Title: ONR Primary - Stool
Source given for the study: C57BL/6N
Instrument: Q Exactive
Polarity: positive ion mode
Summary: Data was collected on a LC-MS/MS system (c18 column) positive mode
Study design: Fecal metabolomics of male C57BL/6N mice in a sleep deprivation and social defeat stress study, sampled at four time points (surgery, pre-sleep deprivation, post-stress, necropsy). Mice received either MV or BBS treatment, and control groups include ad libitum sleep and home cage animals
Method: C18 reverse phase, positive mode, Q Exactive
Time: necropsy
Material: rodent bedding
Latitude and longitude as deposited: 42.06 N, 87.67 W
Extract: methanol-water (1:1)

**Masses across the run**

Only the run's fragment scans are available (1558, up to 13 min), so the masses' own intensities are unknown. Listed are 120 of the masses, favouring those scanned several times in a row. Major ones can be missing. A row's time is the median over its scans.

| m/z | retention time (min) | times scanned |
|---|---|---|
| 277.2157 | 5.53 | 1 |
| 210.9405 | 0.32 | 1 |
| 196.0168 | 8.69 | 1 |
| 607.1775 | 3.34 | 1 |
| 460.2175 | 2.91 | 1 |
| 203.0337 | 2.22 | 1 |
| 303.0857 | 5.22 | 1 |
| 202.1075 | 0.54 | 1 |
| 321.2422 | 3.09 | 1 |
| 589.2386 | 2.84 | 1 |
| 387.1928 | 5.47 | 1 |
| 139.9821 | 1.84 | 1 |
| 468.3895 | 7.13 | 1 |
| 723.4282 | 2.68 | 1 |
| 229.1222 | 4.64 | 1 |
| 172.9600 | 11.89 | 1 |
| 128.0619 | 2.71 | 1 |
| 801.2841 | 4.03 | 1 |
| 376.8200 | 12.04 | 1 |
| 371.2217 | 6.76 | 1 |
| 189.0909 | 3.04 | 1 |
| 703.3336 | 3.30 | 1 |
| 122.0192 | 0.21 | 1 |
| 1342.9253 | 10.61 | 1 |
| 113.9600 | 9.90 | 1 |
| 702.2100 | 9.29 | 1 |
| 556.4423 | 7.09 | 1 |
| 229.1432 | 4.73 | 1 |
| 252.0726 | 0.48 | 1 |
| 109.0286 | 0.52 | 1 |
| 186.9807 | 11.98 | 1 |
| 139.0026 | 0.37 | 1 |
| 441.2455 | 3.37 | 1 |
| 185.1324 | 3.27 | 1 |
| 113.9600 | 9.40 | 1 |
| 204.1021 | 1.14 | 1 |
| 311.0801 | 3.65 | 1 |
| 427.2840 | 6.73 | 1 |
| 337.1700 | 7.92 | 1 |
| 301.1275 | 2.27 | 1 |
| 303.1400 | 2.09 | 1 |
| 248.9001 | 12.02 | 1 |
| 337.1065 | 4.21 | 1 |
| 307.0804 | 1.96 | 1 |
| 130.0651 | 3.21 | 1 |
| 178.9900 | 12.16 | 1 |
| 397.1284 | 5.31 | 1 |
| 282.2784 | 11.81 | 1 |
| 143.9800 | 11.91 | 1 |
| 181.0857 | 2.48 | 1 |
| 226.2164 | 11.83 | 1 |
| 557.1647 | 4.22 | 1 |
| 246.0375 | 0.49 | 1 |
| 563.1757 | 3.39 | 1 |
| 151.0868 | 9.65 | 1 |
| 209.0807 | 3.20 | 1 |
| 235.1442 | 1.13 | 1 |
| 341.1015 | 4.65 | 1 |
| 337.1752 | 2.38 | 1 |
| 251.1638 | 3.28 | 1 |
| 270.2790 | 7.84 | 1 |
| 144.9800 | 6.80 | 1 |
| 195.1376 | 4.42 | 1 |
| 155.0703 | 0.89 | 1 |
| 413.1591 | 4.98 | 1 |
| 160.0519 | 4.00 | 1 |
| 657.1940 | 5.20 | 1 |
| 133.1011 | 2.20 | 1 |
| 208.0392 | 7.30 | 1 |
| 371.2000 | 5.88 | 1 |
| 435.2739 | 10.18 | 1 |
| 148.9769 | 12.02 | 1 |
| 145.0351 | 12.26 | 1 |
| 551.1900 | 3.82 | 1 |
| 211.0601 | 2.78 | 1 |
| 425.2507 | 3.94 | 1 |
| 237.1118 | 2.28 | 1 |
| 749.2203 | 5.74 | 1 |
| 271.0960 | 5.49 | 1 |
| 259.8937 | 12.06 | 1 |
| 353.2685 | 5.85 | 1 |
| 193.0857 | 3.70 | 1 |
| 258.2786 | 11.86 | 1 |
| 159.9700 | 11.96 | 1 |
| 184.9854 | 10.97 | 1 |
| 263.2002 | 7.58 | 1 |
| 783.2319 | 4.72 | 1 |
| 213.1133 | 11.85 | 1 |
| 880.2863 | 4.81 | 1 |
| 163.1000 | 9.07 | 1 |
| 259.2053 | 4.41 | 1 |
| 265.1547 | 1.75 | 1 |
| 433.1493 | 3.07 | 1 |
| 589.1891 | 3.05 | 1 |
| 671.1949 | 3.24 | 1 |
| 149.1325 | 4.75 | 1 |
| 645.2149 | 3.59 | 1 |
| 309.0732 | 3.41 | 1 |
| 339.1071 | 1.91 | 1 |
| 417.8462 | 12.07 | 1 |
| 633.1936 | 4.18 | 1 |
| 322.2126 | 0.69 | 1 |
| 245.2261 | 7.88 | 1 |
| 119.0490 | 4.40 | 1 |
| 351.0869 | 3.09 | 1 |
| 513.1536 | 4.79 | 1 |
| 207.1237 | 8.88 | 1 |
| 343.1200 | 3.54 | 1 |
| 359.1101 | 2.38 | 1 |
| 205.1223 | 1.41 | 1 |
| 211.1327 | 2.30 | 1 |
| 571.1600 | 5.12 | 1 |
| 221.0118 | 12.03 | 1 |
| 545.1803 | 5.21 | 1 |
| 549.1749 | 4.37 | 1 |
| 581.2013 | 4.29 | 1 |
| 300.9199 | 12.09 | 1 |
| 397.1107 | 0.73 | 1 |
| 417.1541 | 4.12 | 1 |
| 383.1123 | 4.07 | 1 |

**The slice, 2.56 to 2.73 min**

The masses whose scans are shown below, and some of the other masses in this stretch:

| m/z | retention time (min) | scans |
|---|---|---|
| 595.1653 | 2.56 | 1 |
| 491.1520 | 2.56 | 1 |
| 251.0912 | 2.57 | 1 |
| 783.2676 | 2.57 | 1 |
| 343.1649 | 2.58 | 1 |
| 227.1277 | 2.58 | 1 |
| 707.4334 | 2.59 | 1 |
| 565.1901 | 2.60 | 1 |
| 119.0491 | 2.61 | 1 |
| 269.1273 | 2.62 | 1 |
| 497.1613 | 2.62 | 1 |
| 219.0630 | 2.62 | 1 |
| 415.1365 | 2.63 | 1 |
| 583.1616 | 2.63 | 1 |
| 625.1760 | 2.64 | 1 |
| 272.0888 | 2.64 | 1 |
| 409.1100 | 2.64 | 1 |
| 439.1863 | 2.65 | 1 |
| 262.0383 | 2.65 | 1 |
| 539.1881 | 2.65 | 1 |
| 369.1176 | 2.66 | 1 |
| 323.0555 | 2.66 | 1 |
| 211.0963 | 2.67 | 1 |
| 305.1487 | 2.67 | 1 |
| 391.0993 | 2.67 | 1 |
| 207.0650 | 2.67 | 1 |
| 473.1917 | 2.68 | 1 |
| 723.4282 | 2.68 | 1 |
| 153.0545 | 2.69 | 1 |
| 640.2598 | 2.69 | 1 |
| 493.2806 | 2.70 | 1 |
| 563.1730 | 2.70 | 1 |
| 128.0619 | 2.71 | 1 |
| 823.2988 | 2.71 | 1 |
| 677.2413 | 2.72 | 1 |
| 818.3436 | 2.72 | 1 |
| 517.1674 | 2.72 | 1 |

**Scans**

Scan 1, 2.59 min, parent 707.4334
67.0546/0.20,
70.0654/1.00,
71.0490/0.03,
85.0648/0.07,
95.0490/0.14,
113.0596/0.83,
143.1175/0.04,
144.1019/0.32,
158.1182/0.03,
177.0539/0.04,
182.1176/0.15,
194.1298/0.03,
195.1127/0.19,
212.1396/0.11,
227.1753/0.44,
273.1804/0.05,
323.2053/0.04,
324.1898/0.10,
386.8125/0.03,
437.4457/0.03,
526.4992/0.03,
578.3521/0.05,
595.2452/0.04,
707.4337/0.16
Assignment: By mass alone: 144.1019 C7H14NO2+, 113.0596 C6H9O2+, 95.0490 C6H7O+, 85.0648 C5H9O+, 70.0654 C4H8N+, 67.0546 C5H7+. Possible markers: 70.0654 (proline immonium).

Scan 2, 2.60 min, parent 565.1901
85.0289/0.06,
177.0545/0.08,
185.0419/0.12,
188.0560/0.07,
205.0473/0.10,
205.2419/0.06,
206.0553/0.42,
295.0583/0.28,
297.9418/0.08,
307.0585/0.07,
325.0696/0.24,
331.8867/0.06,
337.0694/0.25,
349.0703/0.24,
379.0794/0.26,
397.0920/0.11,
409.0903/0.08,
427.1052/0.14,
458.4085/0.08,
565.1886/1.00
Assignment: By mass alone: 85.0289 C4H5O2+. Candidate ion formulas, none certain: C26H30N4NaO9+ 0.10.

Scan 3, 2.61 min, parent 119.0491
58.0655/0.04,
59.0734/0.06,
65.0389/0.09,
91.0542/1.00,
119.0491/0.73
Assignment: The ion is C8H7O+.
Assigned peaks: m/z 65.0389 C5H5+ (C3H2O lost); m/z 91.0542 C7H7+ (CO lost); m/z 119.0491 C8H7O+ precursor

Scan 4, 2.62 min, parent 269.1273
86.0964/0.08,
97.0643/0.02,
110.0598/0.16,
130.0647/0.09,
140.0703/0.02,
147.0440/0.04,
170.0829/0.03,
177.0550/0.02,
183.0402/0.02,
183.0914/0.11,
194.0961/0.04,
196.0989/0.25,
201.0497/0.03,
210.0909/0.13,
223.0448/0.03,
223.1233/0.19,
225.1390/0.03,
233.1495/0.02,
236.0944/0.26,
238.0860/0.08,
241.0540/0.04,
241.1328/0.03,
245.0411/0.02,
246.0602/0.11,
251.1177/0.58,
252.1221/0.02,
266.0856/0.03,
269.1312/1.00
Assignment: Precursor loses H2O to 251.1177, CH5N to 238.0860. Candidate ion formulas, none certain: C16H17N2O2+ 0.84. The first would be C16H16N2O2 as [M+H]+. Under C16H17N2O2+: fragments: 251.1177 C16H15N2O+, 241.1328 C15H17N2O+, 238.0860 C15H12NO2+, 225.1390 C15H17N2+, 223.1233 C15H15N2+, 210.0909 C14H12NO+, 194.0961 C14H12N+, 183.0914 C12H11N2+, 147.0440 C9H7O2+, 140.0703 C7H10NO2+, 130.0647 C9H8N+, 110.0598 C6H8NO+.

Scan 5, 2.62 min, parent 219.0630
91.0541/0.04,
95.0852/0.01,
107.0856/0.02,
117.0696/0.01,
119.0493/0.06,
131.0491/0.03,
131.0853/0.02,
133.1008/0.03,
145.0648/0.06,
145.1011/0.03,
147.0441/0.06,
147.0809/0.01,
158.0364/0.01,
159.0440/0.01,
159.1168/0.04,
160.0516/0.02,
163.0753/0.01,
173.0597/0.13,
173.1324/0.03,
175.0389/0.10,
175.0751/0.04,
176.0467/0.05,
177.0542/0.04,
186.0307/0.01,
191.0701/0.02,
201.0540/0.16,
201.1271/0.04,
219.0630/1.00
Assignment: By mass alone: 131.0853 C10H11+, 117.0696 C9H9+, 107.0856 C8H11+, 95.0852 C7H11+, 91.0541 C7H7+. Possible markers: 91.0541 (benzyl or tropylium).

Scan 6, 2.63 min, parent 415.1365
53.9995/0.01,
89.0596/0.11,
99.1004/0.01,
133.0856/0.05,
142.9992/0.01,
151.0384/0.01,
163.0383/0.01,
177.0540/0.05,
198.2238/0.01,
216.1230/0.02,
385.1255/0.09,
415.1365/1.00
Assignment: Best ion formula, uncertain: C20H24NaO8+. A better scan would help confirm this.
Assigned peaks: m/z 89.0596 C4H9O2+; m/z 133.0856 C6H13O3+; m/z 151.0384 C8H7O3+; m/z 163.0383 C9H7O3+; m/z 177.0540 C10H9O3+; m/z 385.1255 C19H22NaO7+ (CH2O lost); m/z 415.1365 C20H24NaO8+ precursor

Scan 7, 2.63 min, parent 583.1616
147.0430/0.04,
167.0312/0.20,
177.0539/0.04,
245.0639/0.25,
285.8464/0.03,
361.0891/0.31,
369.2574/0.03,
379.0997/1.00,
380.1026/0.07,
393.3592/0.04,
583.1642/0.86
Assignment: [M+Na]+ of C24H32O15; a weak lead is COc1cc(C=CC(=O)OC2C(O)C(CO)OC2(CO)OC2OC(COC(C)=O)C(O)C(O)C2O)ccc1O or something close to it.
Assigned peaks: m/z 147.0430 C9H7O2+; m/z 167.0312 C6H8NaO4+; m/z 177.0539 C10H9O3+; m/z 245.0639 C8H14NaO7+; m/z 361.0891 C16H18NaO8+; m/z 379.0997 C16H20NaO9+; m/z 583.1642 C24H32NaO15+ precursor
Structure candidates for C24H32O15 [M+Na]+, most likely first: COc1cc(C=CC(=O)OC2C(O)C(CO)OC2(CO)OC2OC(COC(C)=O)C(O)C(O)C2O)ccc1O (0.18); COc1cc(C=CC(=O)OCC2OC(CO)(OC3OC(COC(C)=O)C(O)C(O)C3O)C(O)C2O)ccc1O (0.09); COc1cc(C=CC(=O)OC2C(O)C(CO)OC2(CO)OC2OC(CO)C(O)C(O)C2OC(C)=O)ccc1O (in silico) (0.06); none of these (0.67)

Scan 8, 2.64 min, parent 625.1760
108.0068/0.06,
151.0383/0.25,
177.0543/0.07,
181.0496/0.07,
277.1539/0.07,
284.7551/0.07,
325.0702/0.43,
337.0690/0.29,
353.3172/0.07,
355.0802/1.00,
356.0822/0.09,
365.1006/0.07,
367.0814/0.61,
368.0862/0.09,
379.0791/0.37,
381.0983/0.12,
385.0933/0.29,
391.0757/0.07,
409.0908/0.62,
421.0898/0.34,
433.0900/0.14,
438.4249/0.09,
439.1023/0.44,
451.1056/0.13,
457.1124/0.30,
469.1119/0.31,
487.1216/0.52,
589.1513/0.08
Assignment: The ion is C28H33O16+.
Assigned peaks: m/z 151.0383 C8H7O3+; m/z 177.0543 C10H9O3+; m/z 181.0496 C9H9O4+; m/z 325.0702 C18H13O6+; m/z 355.0802 C19H15O7+; m/z 365.1006 C21H17O6+; m/z 367.0814 C20H15O7+; m/z 457.1124 C23H21O10+ (C5H12O6 lost); m/z 487.1216 C24H23O11+ (C4H10O5 lost)

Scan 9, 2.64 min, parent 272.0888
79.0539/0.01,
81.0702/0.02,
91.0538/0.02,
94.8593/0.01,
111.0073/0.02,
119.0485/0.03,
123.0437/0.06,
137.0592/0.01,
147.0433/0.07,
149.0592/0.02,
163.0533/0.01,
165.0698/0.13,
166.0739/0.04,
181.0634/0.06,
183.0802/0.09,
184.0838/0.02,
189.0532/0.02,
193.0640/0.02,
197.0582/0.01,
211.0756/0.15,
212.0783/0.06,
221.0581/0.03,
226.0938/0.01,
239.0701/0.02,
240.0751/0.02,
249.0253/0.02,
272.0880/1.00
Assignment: By mass alone: 123.0437 C7H7O2+, 111.0073 C5H3O3+, 91.0538 C7H7+, 81.0702 C6H9+, 79.0539 C6H7+.

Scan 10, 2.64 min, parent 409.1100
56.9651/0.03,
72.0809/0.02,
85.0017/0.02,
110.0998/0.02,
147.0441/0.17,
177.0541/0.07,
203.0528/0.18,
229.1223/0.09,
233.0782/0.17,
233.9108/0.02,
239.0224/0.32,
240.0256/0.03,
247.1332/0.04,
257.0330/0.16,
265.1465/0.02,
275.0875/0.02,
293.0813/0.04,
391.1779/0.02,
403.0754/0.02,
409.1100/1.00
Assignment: Best ion formula, uncertain: C17H22NaO10+. Another ion of the same compound would help confirm this.
Assigned peaks: m/z 147.0441 C9H7O2+; m/z 177.0541 C10H9O3+; m/z 203.0528 C6H12NaO6+; m/z 229.1223 C15H17O2+ (C2H5NaO8 lost); m/z 233.0782 C11H14NaO4+ (C6H8O6 lost); m/z 247.1332 C15H19O3+ (C2H3NaO7 lost); m/z 409.1100 C17H22NaO10+ precursor

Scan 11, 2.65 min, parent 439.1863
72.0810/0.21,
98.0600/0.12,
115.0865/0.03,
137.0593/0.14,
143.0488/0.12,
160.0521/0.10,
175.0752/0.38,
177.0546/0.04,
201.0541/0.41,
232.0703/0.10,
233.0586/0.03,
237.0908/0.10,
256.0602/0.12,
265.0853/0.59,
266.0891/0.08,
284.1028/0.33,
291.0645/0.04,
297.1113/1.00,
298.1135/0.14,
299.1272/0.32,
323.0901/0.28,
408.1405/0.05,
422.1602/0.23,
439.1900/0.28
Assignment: Best ion formula, uncertain: C24H27N2O6+.
Assigned peaks: m/z 72.0810 C4H10N+; m/z 98.0600 C5H8NO+; m/z 137.0593 C8H9O2+; m/z 143.0488 C10H7O+; m/z 160.0521 C10H8O2+•; m/z 175.0752 C11H11O2+; m/z 201.0541 C12H9O3+; m/z 237.0908 C16H13O2+; m/z 256.0602 C14H10NO4+ (C10H17NO2 lost); m/z 265.0853 C17H13O3+ (C7H14N2O3 lost); m/z 297.1113 C18H17O4+ (C6H10N2O2 lost); m/z 299.1272 C18H19O4+ (C6H8N2O2 lost); m/z 323.0901 C19H15O5+ (C5H12N2O lost); m/z 422.1602 C24H24NO6+ (NH3 lost); m/z 439.1900 C24H27N2O6+ precursor

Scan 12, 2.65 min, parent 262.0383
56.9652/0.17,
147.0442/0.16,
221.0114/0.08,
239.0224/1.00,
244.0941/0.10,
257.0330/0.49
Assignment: Likely metal adduct ion.

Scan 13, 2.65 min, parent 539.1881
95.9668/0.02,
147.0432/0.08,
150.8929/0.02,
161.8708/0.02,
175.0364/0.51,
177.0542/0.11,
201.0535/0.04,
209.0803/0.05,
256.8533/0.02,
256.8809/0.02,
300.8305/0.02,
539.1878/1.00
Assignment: Not annotated.

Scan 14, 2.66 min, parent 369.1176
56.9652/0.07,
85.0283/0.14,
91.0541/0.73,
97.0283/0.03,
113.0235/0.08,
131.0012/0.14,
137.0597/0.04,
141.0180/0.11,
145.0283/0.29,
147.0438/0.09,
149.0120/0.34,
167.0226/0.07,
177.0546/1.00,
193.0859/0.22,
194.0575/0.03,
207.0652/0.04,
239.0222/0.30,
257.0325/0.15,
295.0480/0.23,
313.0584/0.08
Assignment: Best ion formula, uncertain: C17H21O9+.
Assigned peaks: m/z 85.0283 C4H5O2+; m/z 91.0541 C7H7+; m/z 113.0235 C5H5O3+; m/z 137.0597 C8H9O2+; m/z 141.0180 C6H5O4+; m/z 145.0283 C9H5O2+; m/z 147.0438 C9H7O2+; m/z 177.0546 C10H9O3+ (C7H12O6 lost); m/z 193.0859 C11H13O3+ (C6H8O6 lost)

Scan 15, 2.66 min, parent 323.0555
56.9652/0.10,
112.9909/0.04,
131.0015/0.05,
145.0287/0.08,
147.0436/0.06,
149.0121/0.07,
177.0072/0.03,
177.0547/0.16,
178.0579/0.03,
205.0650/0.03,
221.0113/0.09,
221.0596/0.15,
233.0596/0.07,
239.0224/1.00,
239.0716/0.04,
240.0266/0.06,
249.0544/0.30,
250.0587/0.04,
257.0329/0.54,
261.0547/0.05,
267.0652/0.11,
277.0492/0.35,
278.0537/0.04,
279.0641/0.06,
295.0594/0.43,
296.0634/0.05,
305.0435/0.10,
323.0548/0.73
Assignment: Likely metal adduct ion.

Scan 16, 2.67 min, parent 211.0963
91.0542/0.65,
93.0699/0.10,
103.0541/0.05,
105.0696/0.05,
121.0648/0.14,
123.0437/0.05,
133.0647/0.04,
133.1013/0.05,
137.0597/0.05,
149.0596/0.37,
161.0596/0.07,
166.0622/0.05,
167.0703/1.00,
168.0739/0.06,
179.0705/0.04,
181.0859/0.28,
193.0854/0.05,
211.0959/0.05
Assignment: The ion is C11H15O4+. A better scan would help confirm this.
Assigned peaks: m/z 91.0542 C7H7+ (C4H8O4 lost); m/z 93.0699 C7H9+ (C4H6O4 lost); m/z 103.0541 C8H7+ (C3H8O4 lost); m/z 105.0696 C8H9+ (C3H6O4 lost); m/z 121.0648 C8H9O+ (C3H6O3 lost); m/z 123.0437 C7H7O2+ (C4H8O2 lost); m/z 133.0647 C9H9O+ (C2H6O3 lost); m/z 133.1013 C10H13+ (CH2O4 lost); m/z 137.0597 C8H9O2+ (C3H6O2 lost); m/z 149.0596 C9H9O2+ (C2H6O2 lost); m/z 161.0596 C10H9O2+; m/z 167.0703 C9H11O3+ (C2H4O lost); m/z 179.0705 C10H11O3+ (CH4O lost); m/z 181.0859 C10H13O3+ (CH2O lost); m/z 193.0854 C11H13O3+ (H2O lost); m/z 211.0959 C11H15O4+ precursor

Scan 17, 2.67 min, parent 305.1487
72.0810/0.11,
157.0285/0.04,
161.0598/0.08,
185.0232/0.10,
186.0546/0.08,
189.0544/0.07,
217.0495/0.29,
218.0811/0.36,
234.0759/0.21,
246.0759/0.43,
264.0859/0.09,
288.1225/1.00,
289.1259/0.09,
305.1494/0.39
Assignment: The ion is C16H21N2O4+.
Assigned peaks: m/z 72.0810 C4H10N+; m/z 161.0598 C10H9O2+ (C6H12N2O2 lost); m/z 186.0546 C11H8NO2+ (C5H13NO2 lost); m/z 189.0544 C11H9O3+ (C5H12N2O lost); m/z 217.0495 C12H9O4+ (C4H12N2 lost); m/z 218.0811 C12H12NO3+ (C4H9NO lost); m/z 234.0759 C12H12NO4+ (C4H9N lost); m/z 246.0759 C13H12NO4+ (C3H9N lost); m/z 288.1225 C16H18NO4+ (NH3 lost); m/z 305.1494 C16H21N2O4+ precursor

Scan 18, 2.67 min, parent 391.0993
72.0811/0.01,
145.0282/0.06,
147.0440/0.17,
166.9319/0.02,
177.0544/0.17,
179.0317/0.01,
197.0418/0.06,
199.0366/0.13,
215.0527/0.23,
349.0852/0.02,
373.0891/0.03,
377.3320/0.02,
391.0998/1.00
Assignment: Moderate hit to 3-O-Feruloylquinic acid, COc1cc(C=CC(=O)OC2CC(O)(C(=O)O)CC(O)C2O)ccc1O; C17H20O9 as [M+Na]+. The formula is firmer than the structure. Alternative with the same formula: Methyl chlorogenate (COC(=O)C1(O)CC(O)C(O)C(OC(=O)C=Cc2ccc(O)c(O)c2)C1).
Assigned peaks: m/z 145.0282 C9H5O2+; m/z 177.0544 C10H9O3+; m/z 179.0317 C7H8NaO4+; m/z 197.0418 C7H10NaO5+ (C10H10O4 lost); m/z 199.0366 C10H8NaO3+ (C7H12O6 lost); m/z 215.0527 C7H12NaO6+ (C10H8O3 lost); m/z 373.0891 C17H18NaO8+ (H2O lost); m/z 391.0998 C17H20NaO9+ precursor

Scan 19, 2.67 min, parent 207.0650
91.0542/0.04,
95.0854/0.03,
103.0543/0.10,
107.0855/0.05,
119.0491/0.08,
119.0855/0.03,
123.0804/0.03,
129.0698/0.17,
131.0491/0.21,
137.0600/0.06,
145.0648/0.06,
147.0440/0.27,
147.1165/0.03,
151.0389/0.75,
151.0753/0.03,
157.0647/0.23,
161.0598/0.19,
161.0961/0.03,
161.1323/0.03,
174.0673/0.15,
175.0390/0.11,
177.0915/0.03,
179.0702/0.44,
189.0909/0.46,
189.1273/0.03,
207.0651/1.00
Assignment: Best ion formula, uncertain: C11H11O4+.
Assigned peaks: m/z 91.0542 C7H7+ (C4H4O4 lost); m/z 103.0543 C8H7+ (C3H4O4 lost); m/z 107.0855 C8H11+ (C3O4 lost); m/z 119.0491 C8H7O+ (C3H4O3 lost); m/z 119.0855 C9H11+ (C2O4 lost); m/z 129.0698 C10H9+ (CH2O4 lost); m/z 131.0491 C9H7O+ (C2H4O3 lost); m/z 137.0600 C8H9O2+ (C3H2O2 lost); m/z 145.0648 C10H9O+ (CH2O3 lost); m/z 147.0440 C9H7O2+ (C2H4O2 lost); m/z 151.0389 C8H7O3+ (C3H4O lost); m/z 161.0598 C10H9O2+ (CH2O2 lost); m/z 175.0390 C10H7O3+ (CH4O lost); m/z 179.0702 C10H11O3+ (CO lost); m/z 207.0651 C11H11O4+ precursor
Structure candidates for C11H12O5 [M+H-H2O]+, most likely first: 4-(4-hydroxy-3-methoxyphenyl)-4-oxobutanoic acid, COc1cc(C(=O)CCC(=O)O)ccc1O (0.21); none of these (0.79)

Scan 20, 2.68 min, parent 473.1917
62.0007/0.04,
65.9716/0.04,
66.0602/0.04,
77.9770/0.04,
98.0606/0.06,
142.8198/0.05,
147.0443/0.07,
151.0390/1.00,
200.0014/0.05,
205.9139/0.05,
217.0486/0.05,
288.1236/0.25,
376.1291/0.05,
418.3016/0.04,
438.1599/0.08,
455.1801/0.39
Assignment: C24H29N2O8+; most likely C24H28N2O8 as [M+H]+. No structure assigned.
Assigned peaks: m/z 98.0606 C5H8NO+; m/z 147.0443 C9H7O2+; m/z 151.0390 C8H7O3+; m/z 217.0486 C12H9O4+; m/z 288.1236 C16H18NO4+ (C8H11NO4 lost); m/z 455.1801 C24H27N2O7+ (H2O lost)

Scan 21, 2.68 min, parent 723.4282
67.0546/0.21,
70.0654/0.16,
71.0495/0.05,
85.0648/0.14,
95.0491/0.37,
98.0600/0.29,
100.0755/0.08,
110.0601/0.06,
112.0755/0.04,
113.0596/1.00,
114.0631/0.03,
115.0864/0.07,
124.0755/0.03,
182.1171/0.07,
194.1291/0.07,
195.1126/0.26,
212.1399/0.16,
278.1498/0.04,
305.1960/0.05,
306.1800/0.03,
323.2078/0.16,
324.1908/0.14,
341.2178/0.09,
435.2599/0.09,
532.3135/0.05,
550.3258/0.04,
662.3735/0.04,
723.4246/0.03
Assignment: C35H59N6O10+; most likely C35H58N6O10 as [M+H]+. No structure assigned.
Assigned peaks: m/z 67.0546 C5H7+; m/z 70.0654 C4H8N+; m/z 71.0495 C4H7O+; m/z 85.0648 C5H9O+; m/z 95.0491 C6H7O+; m/z 98.0600 C5H8NO+; m/z 100.0755 C5H10NO+; m/z 110.0601 C6H8NO+; m/z 112.0755 C6H10NO+; m/z 113.0596 C6H9O2+; m/z 115.0864 C5H11N2O+; m/z 182.1171 C10H16NO2+; m/z 194.1291 C10H16N3O+; m/z 195.1126 C10H15N2O2+; m/z 212.1399 C10H18N3O2+; m/z 323.2078 C16H27N4O3+; m/z 324.1908 C16H26N3O4+; m/z 532.3135 C27H42N5O6+ (C8H17NO4 lost); m/z 662.3735 C33H52N5O9+ (C2H7NO lost); m/z 723.4246 C35H59N6O10+ precursor

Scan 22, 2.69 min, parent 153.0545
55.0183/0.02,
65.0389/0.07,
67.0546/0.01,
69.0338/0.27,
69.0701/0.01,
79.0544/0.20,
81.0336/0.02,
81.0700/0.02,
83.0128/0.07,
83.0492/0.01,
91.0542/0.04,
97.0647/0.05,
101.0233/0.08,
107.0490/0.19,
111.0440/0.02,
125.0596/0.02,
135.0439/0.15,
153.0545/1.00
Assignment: The ion is C8H9O3+.
Assigned peaks: m/z 55.0183 C3H3O+ (C5H6O2 lost); m/z 65.0389 C5H5+ (C3H4O3 lost); m/z 69.0338 C4H5O+ (C4H4O2 lost); m/z 79.0544 C6H7+ (C2H2O3 lost); m/z 81.0336 C5H5O+ (C3H4O2 lost); m/z 81.0700 C6H9+ (C2O3 lost); m/z 83.0128 C4H3O2+ (C4H6O lost); m/z 91.0542 C7H7+ (CH2O3 lost); m/z 97.0647 C6H9O+ (C2O2 lost); m/z 101.0233 C4H5O3+ (C4H4 lost); m/z 107.0490 C7H7O+ (CH2O2 lost); m/z 111.0440 C6H7O2+ (C2H2O lost); m/z 125.0596 C7H9O2+ (CO lost); m/z 135.0439 C8H7O2+ (H2O lost); m/z 153.0545 C8H9O3+ precursor

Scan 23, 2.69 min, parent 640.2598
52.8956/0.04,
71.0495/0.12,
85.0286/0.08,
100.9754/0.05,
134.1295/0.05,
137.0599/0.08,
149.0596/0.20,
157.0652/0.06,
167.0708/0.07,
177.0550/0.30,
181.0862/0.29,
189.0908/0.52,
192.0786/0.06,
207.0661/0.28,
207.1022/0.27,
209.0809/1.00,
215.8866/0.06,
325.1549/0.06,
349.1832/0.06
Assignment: By mass alone: 167.0708 C9H11O3+, 137.0599 C8H9O2+, 85.0286 C4H5O2+, 71.0495 C4H7O+.

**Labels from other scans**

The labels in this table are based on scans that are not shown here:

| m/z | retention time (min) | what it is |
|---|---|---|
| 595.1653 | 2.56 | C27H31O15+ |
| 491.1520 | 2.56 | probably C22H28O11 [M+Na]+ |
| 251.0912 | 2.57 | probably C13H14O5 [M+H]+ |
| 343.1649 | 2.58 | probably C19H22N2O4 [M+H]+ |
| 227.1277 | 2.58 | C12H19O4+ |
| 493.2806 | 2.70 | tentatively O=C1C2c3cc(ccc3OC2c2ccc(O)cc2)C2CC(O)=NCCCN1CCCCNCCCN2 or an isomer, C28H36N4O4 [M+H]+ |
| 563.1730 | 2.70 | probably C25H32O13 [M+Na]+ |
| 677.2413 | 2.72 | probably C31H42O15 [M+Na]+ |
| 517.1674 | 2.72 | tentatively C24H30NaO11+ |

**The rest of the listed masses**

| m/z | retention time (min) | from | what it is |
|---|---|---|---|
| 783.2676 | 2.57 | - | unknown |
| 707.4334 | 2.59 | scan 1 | unknown |
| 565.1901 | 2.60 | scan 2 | unknown |
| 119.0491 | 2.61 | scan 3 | C8H7O+ |
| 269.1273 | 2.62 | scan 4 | unknown |
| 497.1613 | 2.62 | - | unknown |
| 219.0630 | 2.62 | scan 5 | unknown |
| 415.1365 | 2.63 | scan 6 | tentatively C20H24NaO8+ |
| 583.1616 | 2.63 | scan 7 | tentatively COc1cc(C=CC(=O)OC2C(O)C(CO)OC2(CO)OC2OC(COC(C)=O)C(O)C(O)C2O)ccc1O or an isomer, C24H32O15 [M+Na]+ |
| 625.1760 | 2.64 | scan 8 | C28H33O16+ |
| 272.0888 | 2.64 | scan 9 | unknown |
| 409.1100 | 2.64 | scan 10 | tentatively C17H22NaO10+ |
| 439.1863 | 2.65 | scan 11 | tentatively C24H27N2O6+ |
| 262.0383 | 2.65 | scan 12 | probably a metal adduct ion |
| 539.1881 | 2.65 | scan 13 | unknown |
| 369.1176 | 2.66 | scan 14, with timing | probably [M+H]+ of the molecule that gives 391.0993 (tentatively 3-O-Feruloylquinic acid or an isomer) |
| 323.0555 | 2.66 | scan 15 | probably a metal adduct ion |
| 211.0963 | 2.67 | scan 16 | probably C11H15O4+ |
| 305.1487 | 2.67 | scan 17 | C16H21N2O4+ |
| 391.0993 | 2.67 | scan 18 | tentatively 3-O-Feruloylquinic acid or an isomer, C17H20O9 [M+Na]+ |
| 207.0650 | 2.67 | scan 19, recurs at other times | tentatively C11H11O4+ (perhaps background, or a peak's tail) |
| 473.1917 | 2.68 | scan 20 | probably C24H28N2O8 [M+H]+ |
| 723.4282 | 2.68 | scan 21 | probably C35H58N6O10 [M+H]+ |
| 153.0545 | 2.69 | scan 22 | C8H9O3+ |
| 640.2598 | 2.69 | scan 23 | unknown |
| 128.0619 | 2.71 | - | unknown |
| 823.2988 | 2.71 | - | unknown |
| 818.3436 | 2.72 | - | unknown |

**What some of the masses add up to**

- At 2.67 min, 2 masses probably come from one molecule, tentatively 3-O-Feruloylquinic acid or an isomer (C17H20O9): 391.0993 [M+Na]+ and 369.1176 [M+H]+.